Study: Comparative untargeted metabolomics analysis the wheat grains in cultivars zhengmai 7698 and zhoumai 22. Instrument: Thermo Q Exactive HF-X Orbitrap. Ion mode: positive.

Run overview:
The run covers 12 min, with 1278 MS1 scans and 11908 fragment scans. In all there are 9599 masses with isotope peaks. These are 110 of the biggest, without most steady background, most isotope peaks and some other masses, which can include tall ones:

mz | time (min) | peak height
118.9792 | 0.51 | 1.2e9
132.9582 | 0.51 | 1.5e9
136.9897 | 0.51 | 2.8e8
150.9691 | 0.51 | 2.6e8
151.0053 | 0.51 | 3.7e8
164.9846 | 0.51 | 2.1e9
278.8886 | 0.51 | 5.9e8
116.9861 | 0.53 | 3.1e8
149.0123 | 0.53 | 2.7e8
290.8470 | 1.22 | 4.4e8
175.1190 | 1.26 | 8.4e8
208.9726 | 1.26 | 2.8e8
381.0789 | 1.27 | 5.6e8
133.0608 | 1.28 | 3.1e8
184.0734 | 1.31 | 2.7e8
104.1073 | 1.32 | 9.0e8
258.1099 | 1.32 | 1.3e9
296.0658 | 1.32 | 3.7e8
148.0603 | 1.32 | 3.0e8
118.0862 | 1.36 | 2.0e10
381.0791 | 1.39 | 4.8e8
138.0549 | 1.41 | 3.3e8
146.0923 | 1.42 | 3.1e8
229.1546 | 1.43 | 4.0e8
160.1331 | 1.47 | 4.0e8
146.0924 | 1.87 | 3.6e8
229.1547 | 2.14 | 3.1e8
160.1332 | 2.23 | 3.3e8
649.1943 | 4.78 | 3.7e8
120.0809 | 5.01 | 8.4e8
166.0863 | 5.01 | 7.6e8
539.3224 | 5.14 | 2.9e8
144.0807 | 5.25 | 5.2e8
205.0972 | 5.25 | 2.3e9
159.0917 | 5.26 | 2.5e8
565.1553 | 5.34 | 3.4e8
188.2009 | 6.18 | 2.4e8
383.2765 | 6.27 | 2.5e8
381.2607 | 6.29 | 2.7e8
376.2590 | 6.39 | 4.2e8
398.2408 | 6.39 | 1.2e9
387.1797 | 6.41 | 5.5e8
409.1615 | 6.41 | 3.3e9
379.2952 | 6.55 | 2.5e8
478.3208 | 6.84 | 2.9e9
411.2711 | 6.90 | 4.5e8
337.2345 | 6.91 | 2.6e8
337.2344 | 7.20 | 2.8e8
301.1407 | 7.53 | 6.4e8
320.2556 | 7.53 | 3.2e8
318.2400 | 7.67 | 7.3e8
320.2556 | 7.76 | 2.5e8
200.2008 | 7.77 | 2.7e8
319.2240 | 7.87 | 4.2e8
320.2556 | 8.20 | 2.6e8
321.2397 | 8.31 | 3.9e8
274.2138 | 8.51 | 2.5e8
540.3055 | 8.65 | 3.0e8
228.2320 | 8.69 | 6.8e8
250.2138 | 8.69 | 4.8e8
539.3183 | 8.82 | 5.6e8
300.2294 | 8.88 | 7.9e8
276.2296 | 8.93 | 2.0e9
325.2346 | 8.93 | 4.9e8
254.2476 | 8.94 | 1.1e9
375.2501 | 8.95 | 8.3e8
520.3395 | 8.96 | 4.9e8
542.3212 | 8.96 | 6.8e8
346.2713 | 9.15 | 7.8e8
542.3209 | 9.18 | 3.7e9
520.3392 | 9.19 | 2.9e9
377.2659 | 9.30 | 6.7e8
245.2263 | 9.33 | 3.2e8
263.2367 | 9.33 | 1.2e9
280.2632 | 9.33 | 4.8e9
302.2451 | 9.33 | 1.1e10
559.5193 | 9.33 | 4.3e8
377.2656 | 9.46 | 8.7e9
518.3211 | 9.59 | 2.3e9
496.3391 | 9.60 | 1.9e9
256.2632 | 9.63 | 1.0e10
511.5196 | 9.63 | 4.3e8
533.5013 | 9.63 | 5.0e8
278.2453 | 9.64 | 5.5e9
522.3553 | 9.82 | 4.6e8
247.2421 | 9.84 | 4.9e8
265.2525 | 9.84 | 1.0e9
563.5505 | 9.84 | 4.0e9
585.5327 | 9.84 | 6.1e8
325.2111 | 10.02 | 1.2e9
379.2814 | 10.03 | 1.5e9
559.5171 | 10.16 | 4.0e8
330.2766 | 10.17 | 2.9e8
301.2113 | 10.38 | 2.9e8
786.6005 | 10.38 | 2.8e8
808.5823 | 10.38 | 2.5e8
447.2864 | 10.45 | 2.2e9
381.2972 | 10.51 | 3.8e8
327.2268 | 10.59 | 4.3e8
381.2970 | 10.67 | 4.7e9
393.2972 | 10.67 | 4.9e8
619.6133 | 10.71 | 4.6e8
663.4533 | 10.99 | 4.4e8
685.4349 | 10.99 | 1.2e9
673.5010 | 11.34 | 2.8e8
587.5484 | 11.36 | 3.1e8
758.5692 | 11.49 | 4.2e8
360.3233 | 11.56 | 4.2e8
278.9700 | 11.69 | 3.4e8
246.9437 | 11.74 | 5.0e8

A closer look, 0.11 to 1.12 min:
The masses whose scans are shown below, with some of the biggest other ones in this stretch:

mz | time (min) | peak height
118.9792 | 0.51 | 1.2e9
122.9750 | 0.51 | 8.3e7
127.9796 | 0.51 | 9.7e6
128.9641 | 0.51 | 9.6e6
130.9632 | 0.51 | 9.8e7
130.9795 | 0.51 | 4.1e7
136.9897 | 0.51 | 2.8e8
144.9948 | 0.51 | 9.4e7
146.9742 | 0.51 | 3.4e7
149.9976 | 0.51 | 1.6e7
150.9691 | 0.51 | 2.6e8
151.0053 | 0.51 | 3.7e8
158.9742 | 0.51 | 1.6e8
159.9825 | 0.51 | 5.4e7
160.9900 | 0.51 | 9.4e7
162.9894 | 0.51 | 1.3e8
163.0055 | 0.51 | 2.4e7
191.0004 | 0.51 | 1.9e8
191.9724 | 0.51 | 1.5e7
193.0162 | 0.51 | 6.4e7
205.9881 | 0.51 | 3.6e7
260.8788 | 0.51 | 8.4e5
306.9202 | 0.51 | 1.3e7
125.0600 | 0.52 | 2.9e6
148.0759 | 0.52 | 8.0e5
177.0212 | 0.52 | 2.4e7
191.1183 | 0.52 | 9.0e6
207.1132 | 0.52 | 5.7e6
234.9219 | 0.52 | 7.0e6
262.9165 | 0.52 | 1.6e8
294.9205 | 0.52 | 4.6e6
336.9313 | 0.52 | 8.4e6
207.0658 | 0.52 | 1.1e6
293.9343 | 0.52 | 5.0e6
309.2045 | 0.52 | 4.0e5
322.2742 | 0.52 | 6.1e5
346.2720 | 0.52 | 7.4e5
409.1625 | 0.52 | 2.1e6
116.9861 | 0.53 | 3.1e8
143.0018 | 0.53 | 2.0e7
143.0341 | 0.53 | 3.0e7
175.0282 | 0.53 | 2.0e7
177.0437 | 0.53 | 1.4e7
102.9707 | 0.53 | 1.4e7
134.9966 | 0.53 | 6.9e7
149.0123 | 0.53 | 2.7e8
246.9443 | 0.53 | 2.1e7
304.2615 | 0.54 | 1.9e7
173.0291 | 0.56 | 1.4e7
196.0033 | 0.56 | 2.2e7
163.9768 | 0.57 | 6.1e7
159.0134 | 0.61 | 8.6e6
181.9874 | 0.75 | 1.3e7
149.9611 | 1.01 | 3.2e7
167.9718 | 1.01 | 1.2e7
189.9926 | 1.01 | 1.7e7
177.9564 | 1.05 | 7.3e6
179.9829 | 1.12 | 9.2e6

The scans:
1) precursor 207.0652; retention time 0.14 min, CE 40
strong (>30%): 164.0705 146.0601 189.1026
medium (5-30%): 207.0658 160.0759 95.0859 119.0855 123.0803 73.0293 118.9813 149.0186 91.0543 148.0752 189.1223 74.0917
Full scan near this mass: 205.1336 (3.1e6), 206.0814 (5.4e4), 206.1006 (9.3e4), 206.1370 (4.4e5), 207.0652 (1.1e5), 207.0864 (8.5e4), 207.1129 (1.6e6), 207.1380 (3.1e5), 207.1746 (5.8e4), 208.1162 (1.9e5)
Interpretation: Best ion formula, uncertain: C11H11O4+. Another ion of the same compound would help confirm this. The spectrum may be mixed.

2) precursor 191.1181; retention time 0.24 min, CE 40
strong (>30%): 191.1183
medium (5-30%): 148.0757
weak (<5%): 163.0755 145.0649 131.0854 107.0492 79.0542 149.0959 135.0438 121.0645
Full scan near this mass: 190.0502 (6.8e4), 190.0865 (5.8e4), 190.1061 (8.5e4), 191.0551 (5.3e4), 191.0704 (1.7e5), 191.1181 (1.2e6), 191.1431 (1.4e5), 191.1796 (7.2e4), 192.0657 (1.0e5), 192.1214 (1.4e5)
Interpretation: The ion is C11H15N2O+. Likely class: Lupin alkaloids. Possibly formed in the source.
Peak formulas, by exact mass: 79.0542 C6H7+ loss of C5H8N2O; 107.0492 C7H7O+ loss of C4H8N2; 121.0645 C8H9O+ loss of C3H6N2; 131.0854 C10H11+ loss of CH4N2O; 145.0649 C10H9O+ loss of CH6N2; 148.0757 C9H10NO+ loss of C2H5N; 149.0959 C10H13O+ loss of CH2N2; 191.1183 C11H15N2O+ precursor

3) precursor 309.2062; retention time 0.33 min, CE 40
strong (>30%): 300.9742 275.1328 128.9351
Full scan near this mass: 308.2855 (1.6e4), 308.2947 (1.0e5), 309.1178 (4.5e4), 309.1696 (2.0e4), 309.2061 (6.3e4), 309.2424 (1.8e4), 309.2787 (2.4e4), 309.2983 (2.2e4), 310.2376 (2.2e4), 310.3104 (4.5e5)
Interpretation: Best ion formula, uncertain: C18H29O4+. Some main peaks are unassigned, so the spectrum may be mixed. The spectrum may be mixed.

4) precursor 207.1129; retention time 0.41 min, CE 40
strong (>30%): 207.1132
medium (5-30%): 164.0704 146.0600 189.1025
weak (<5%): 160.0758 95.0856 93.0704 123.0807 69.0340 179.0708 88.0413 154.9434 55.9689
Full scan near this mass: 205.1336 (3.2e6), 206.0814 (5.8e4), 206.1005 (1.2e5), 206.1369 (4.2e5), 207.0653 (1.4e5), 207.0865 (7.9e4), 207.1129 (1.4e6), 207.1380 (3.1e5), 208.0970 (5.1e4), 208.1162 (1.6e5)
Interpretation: C11H15N2O2+; most likely C11H14N2O2 as [M+H]+. No structure assigned.
Peak formulas, by exact mass: 69.0340 C4H5O+ loss of C7H10N2O; 93.0704 C7H9+ loss of C4H6N2O2; 95.0856 C7H11+ loss of C4H4N2O2; 123.0807 C8H11O+ loss of C3H4N2O; 146.0600 C9H8NO+ loss of C2H7NO; 160.0758 C10H10NO+ loss of CH5NO; 164.0704 C9H10NO2+ loss of C2H5N; 189.1025 C11H13N2O+ loss of H2O; 207.1132 C11H15N2O2+ precursor

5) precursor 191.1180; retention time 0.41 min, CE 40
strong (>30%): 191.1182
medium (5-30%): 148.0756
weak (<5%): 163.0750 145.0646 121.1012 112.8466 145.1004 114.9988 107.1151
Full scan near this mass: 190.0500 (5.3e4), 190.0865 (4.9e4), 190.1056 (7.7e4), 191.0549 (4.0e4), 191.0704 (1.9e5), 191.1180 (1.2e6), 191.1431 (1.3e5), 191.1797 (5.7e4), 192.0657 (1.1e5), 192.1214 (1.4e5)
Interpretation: The ion is C11H15N2O+. Likely class: Lupin alkaloids. Possibly formed in the source.
Peak formulas, by exact mass: 121.1012 C9H13+ loss of C2H2N2O; 145.0646 C10H9O+ loss of CH6N2; 148.0756 C9H10NO+ loss of C2H5N; 191.1182 C11H15N2O+ precursor

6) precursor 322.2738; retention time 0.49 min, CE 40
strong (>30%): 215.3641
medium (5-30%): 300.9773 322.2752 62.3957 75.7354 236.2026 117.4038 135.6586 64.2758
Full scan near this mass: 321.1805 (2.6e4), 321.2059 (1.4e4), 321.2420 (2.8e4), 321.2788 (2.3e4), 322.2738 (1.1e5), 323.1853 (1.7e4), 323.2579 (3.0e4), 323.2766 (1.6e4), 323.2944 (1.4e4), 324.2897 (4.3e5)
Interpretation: The ion is C20H36NO2+. A better scan would help confirm this. Some main peaks are unassigned, so the spectrum may be mixed.

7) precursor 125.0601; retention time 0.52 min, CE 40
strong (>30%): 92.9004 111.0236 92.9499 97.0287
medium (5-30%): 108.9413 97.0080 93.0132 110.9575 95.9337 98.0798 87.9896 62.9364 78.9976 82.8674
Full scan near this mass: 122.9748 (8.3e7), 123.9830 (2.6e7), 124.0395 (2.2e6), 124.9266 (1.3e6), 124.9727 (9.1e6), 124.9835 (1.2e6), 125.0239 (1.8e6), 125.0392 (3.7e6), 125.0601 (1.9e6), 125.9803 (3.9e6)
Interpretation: Best ion formula, uncertain: C7H9O2+. A better scan would help confirm this. Some main peaks are unassigned, so the spectrum may be mixed. The spectrum may be mixed.

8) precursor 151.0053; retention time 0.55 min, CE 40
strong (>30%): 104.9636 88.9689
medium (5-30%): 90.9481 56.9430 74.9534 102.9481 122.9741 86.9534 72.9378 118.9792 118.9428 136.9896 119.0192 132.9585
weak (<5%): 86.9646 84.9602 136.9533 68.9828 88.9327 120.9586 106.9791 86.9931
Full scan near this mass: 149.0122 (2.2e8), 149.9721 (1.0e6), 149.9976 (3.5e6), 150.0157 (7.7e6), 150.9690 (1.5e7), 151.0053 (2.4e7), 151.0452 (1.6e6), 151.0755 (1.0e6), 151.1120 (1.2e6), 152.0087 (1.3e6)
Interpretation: Likely inorganic or metal-containing ion.

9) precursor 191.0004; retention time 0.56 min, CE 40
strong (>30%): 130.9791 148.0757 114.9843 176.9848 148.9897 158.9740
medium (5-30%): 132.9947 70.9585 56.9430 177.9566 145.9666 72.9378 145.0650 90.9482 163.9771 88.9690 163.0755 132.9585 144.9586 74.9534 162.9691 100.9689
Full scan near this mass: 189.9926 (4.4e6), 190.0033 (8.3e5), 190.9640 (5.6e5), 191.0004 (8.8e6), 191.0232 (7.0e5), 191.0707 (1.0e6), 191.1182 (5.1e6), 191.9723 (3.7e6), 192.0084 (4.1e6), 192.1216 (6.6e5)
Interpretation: Likely inorganic or metal-containing ion.

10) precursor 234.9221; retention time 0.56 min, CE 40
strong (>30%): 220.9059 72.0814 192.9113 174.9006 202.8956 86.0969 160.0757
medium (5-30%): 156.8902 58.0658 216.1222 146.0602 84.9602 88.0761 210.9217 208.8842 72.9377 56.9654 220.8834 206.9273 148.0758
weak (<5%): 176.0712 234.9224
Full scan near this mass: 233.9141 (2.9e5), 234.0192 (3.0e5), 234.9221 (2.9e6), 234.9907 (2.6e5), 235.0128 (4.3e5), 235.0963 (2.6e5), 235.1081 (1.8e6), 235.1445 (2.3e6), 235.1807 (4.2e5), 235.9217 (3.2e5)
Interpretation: Likely inorganic or metal-containing ion. The spectrum may be mixed.

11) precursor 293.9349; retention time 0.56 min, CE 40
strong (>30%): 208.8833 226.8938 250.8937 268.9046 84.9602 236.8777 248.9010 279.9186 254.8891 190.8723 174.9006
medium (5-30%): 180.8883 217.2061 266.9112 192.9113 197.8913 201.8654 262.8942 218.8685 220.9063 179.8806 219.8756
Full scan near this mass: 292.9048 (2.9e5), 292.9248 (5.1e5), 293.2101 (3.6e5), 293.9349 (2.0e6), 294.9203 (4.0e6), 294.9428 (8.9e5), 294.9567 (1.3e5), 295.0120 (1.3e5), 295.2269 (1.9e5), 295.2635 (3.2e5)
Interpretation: Likely inorganic or metal-containing ion.

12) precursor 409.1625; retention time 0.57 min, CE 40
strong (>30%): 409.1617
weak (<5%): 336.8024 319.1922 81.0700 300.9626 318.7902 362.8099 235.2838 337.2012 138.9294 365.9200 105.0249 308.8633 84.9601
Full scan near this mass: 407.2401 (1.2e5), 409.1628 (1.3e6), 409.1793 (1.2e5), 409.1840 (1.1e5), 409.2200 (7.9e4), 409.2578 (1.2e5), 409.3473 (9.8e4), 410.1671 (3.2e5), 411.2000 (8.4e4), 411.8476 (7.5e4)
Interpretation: Best ion formula, uncertain: C22H26NaO6+. Another ion of the same compound would help confirm this.

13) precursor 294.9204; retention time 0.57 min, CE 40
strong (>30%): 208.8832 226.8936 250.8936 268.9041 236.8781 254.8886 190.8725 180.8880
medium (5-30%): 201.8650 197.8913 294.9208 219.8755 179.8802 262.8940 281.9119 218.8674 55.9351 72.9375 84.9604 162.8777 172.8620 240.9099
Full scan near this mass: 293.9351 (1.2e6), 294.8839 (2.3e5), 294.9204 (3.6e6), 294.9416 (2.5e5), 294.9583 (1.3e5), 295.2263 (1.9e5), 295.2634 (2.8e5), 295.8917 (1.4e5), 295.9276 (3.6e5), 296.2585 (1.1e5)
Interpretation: Likely inorganic or metal-containing ion.

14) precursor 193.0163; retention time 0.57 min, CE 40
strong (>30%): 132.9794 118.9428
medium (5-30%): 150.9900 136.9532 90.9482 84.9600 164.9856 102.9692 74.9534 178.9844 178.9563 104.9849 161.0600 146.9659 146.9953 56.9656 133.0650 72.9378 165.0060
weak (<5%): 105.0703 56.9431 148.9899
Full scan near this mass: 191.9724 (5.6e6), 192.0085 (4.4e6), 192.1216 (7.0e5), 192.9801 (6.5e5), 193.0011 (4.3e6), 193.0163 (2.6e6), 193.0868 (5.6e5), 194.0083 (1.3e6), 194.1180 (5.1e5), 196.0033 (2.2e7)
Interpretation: Likely inorganic or metal-containing ion. The spectrum may be mixed.

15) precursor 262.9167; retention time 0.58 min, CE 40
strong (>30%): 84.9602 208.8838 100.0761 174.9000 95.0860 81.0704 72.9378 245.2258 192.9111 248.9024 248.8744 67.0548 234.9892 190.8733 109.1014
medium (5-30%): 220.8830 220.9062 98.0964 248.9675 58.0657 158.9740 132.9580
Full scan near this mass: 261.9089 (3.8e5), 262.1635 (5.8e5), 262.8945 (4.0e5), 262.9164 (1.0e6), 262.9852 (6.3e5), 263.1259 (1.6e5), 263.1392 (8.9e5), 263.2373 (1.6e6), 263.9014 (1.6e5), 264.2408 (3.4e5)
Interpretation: Likely inorganic or metal-containing ion. A better scan would help confirm this. The spectrum may be mixed.

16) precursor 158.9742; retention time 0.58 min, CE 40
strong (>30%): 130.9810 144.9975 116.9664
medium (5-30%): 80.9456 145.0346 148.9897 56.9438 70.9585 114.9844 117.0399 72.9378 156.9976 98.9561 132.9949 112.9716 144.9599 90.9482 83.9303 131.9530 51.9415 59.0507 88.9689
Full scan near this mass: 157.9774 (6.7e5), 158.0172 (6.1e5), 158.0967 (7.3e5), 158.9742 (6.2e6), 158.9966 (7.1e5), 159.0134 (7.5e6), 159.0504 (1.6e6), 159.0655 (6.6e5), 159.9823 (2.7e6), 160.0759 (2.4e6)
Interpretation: Likely inorganic or metal-containing ion. The spectrum may be mixed.

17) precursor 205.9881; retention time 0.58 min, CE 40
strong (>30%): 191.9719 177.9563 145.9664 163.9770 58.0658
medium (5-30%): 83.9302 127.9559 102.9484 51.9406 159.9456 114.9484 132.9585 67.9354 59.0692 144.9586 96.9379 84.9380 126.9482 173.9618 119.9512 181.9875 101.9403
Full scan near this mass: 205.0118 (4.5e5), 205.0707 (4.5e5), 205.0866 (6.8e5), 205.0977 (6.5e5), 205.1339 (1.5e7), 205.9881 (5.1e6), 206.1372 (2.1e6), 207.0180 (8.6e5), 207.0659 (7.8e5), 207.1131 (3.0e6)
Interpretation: Likely inorganic or metal-containing ion.

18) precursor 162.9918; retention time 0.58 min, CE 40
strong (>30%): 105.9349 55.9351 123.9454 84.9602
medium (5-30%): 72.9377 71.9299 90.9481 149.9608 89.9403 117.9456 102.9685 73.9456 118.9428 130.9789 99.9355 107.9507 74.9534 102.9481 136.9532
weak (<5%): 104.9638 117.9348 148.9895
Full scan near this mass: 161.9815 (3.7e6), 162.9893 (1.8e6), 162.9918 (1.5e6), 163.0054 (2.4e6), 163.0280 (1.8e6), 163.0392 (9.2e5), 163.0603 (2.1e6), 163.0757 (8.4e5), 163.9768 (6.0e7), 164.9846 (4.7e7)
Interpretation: Likely inorganic or metal-containing ion. The spectrum may be mixed.

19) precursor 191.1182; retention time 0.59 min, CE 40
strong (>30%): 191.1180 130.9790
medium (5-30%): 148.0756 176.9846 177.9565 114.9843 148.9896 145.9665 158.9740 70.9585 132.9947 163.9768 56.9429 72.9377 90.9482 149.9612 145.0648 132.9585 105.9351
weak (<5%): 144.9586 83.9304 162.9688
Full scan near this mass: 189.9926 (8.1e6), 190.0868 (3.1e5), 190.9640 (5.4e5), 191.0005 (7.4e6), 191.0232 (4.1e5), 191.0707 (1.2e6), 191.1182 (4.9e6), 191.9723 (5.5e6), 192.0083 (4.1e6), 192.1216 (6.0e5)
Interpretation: Likely inorganic or metal-containing ion. Possibly formed in the source. The spectrum may be mixed.

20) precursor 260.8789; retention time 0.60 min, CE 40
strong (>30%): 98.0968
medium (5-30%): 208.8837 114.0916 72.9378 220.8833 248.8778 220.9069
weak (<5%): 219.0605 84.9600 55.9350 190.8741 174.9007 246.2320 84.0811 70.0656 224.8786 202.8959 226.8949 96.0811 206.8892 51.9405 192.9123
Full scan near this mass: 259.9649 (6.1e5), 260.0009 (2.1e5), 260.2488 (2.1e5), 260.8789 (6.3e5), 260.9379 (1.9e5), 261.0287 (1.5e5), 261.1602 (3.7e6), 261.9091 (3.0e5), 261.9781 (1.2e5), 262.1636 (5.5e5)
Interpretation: No formula scored well. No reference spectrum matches. The spectrum may be mixed.

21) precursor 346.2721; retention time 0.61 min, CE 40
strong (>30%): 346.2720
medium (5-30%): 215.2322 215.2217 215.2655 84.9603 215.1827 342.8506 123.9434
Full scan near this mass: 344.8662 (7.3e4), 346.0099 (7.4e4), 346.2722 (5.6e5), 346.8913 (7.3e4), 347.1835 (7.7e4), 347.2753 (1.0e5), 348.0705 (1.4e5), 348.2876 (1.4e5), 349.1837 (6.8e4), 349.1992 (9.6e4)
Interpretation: Best ion formula, uncertain: C20H37NNaO2+. Another ion of the same compound would help confirm this.

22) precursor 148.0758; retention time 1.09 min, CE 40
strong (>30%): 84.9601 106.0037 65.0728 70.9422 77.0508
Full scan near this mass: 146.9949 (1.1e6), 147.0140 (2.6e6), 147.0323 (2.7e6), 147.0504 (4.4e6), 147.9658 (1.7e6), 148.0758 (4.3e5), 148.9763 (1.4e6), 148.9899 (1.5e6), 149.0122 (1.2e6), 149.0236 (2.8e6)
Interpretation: Best ion formula, uncertain: C9H10NO+. Some main peaks are unassigned, so the spectrum may be mixed. The spectrum may be mixed.

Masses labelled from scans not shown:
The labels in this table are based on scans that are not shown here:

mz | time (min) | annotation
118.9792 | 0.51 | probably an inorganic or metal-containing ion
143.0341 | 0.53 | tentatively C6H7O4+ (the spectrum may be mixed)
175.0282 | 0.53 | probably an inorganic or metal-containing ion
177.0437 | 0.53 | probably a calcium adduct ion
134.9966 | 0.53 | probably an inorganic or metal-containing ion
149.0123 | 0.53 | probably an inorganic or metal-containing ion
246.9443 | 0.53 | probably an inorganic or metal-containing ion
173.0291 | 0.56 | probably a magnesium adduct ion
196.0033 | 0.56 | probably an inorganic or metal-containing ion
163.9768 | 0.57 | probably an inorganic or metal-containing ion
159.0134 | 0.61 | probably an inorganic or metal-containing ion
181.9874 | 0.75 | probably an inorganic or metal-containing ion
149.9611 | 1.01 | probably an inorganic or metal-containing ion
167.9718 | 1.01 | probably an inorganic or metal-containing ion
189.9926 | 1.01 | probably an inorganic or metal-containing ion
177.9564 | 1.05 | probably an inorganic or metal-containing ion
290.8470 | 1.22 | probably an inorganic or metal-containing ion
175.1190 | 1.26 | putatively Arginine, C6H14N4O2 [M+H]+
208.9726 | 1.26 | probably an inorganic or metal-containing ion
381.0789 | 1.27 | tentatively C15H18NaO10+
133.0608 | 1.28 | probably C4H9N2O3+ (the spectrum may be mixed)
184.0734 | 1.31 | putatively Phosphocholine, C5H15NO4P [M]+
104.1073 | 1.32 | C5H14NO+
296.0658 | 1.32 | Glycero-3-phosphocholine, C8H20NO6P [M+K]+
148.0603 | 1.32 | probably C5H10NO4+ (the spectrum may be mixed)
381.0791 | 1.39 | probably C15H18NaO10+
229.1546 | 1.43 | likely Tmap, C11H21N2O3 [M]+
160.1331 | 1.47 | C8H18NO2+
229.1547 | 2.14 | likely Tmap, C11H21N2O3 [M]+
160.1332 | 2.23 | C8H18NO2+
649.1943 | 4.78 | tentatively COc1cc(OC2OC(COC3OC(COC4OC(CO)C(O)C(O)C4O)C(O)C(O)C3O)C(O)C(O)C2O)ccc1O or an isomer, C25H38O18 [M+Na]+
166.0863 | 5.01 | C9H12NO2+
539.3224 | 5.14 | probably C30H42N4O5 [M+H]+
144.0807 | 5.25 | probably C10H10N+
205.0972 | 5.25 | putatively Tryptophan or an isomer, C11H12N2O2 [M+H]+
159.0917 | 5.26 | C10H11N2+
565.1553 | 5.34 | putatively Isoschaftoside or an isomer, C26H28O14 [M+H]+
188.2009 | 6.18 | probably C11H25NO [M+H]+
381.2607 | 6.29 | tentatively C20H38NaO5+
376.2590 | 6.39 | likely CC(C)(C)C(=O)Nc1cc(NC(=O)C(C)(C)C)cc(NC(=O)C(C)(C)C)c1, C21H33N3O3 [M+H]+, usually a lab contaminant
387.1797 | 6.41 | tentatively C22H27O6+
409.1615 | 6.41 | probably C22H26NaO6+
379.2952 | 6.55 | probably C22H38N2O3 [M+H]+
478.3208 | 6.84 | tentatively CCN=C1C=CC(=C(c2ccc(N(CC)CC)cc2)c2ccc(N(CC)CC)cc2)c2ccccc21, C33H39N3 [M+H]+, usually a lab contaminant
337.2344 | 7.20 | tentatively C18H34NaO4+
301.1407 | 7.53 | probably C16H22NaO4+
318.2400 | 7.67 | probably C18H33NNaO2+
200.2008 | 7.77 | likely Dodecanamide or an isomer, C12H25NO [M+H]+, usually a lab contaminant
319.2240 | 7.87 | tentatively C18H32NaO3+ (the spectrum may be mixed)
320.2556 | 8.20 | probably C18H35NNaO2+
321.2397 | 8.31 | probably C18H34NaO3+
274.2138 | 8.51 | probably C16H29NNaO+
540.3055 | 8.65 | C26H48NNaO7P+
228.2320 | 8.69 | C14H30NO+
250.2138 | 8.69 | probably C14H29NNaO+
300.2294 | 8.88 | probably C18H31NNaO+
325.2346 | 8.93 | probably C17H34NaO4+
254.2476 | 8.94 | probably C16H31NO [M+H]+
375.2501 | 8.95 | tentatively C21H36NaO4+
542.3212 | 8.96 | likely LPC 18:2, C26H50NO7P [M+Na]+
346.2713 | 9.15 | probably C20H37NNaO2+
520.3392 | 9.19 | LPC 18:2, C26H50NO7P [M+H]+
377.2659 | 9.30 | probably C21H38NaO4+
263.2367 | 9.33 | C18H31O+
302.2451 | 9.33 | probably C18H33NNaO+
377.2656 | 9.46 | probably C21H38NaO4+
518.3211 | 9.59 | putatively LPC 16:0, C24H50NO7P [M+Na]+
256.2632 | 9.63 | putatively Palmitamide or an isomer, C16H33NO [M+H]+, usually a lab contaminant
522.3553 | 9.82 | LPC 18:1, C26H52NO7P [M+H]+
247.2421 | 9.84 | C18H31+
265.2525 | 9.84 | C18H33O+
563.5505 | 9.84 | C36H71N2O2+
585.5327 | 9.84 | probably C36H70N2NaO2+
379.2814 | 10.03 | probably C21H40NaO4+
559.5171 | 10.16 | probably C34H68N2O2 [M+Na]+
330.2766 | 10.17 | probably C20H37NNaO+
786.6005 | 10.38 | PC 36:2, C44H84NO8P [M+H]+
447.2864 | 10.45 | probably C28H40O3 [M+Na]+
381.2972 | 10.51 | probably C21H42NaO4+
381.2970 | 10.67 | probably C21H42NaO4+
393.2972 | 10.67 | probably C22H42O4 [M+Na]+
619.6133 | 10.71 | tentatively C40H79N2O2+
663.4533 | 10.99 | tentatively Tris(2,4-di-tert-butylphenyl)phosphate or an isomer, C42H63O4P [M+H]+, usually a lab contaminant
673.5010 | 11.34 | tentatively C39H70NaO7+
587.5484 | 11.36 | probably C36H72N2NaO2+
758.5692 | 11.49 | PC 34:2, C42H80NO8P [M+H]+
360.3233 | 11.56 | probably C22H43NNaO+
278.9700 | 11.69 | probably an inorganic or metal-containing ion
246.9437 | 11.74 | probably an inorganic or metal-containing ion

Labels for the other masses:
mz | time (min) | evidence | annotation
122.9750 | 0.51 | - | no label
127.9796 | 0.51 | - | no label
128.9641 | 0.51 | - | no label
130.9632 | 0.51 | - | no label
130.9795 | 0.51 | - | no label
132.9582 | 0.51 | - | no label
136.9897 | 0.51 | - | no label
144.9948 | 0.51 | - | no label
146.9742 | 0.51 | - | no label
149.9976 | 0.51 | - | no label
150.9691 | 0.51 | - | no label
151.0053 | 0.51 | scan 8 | probably an inorganic or metal-containing ion
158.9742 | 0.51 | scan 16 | probably an inorganic or metal-containing ion
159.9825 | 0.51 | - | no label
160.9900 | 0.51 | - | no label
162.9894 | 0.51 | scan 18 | probably an inorganic or metal-containing ion
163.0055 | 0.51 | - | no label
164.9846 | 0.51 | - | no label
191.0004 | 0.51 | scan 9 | probably an inorganic or metal-containing ion
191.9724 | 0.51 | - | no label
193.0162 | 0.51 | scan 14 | probably an inorganic or metal-containing ion
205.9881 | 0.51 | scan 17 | probably an inorganic or metal-containing ion
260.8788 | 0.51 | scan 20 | no label
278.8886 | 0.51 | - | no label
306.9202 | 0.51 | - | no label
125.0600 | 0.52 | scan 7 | tentatively C7H9O2+ (the spectrum may be mixed)
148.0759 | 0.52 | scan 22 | tentatively C9H10NO+ (the spectrum may be mixed)
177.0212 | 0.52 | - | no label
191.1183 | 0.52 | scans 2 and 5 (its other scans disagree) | C11H15N2O+
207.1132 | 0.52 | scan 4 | probably C11H14N2O2 [M+H]+
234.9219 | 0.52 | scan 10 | probably an inorganic or metal-containing ion
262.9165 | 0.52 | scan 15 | probably an inorganic or metal-containing ion
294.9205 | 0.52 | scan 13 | probably an inorganic or metal-containing ion
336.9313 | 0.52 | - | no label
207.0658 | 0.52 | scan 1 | tentatively C11H11O4+ (the spectrum may be mixed)
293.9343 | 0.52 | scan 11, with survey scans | probably an isotope peak of 291.9339
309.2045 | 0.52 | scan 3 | tentatively C18H29O4+ (the spectrum may be mixed)
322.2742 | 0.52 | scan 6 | probably C20H36NO2+ (the spectrum may be mixed)
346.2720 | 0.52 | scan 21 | tentatively C20H37NNaO2+
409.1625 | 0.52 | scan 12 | tentatively C22H26NaO6+
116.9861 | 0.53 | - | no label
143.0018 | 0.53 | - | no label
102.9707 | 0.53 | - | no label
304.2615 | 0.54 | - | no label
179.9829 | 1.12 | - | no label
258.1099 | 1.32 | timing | probably [M+H]+ of the molecule that gives 296.0658 (Glycero-3-phosphocholine)
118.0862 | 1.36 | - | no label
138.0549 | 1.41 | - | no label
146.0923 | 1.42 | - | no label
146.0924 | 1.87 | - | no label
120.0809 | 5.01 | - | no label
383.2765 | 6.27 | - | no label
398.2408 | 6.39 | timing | probably [M+Na]+ of the molecule that gives 376.2590 (C21H33N3O3), usually a lab contaminant
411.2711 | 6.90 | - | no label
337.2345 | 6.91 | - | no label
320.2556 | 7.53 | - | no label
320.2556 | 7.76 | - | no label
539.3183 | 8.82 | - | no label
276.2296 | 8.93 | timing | probably [M+Na]+ of the molecule that gives 254.2476 (C16H31NO)
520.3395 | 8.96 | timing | probably [M+H]+ of the molecule that gives 542.3212 (likely LPC 18:2)
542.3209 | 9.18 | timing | probably [M+Na]+ of the molecule that gives 520.3392 (LPC 18:2)
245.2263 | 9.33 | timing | probably [M+H-H2O]+ of the molecule that gives 263.2367 (C18H30O)
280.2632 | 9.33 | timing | probably [M+H]+ of the molecule that gives 302.2451 (C18H33NO)
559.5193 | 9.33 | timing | probably [2M+H]+ of the molecule that gives 302.2451 (C18H33NO)
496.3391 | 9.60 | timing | probably [M+H]+ of the molecule that gives 518.3211 (putatively LPC 16:0)
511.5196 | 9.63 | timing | probably [2M+H]+ of the molecule that gives 256.2632 (putatively Palmitamide or an isomer), usually a lab contaminant
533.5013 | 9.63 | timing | probably [2M+Na]+ of the molecule that gives 256.2632 (putatively Palmitamide or an isomer), usually a lab contaminant
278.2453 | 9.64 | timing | probably [M+Na]+ of the molecule that gives 256.2632 (putatively Palmitamide or an isomer), usually a lab contaminant
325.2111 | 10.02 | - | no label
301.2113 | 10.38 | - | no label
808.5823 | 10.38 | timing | probably [M+Na]+ of the molecule that gives 786.6005 (PC 36:2)
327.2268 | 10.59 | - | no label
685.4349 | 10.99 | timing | probably [M+Na]+ of the molecule that gives 663.4533 (tentatively Tris(2,4-di-tert-butylphenyl)phosphate or an isomer), usually a lab contaminant

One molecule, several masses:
- At 1.32 min, 2 masses probably come from one molecule, Glycero-3-phosphocholine (C8H20NO6P): 296.0658 [M+K]+ and 258.1099 [M+H]+.
- At 6.39 min, 2 masses probably come from one molecule, likely CC(C)(C)C(=O)Nc1cc(NC(=O)C(C)(C)C)cc(NC(=O)C(C)(C)C)c1 (C21H33N3O3), usually a lab contaminant: 376.2590 [M+H]+ and 398.2408 [M+Na]+.
- At 8.94 min, 2 masses probably come from one molecule, C16H31NO: 254.2476 [M+H]+ and 276.2296 [M+Na]+.
- At 8.96 min, 2 masses probably come from one molecule, likely LPC 18:2 (C26H50NO7P): 542.3212 [M+Na]+ and 520.3395 [M+H]+.
- At 9.19 min, 2 masses probably come from one molecule, LPC 18:2 (C26H50NO7P): 520.3392 [M+H]+ and 542.3209 [M+Na]+.
- At 9.33 min, 3 masses probably come from one molecule, C18H33NO: 302.2451 [M+Na]+, 280.2632 [M+H]+ and 559.5193 [2M+H]+.
- At 9.33 min, 2 masses probably come from one molecule, C18H30O: 263.2367 [M+H]+ and 245.2263 [M+H-H2O]+.
- At 9.59 min, 2 masses probably come from one molecule, putatively LPC 16:0 (C24H50NO7P): 518.3211 [M+Na]+ and 496.3391 [M+H]+.
- At 9.63 min, 4 masses probably come from one molecule, putatively Palmitamide or an isomer (C16H33NO), usually a lab contaminant: 256.2632 [M+H]+, 278.2453 [M+Na]+, 511.5196 [2M+H]+ and 533.5013 [2M+Na]+.
- At 10.38 min, 2 masses probably come from one molecule, PC 36:2 (C44H84NO8P): 786.6005 [M+H]+ and 808.5823 [M+Na]+.
- At 10.99 min, 2 masses probably come from one molecule, tentatively Tris(2,4-di-tert-butylphenyl)phosphate or an isomer (C42H63O4P), usually a lab contaminant: 663.4533 [M+H]+ and 685.4349 [M+Na]+.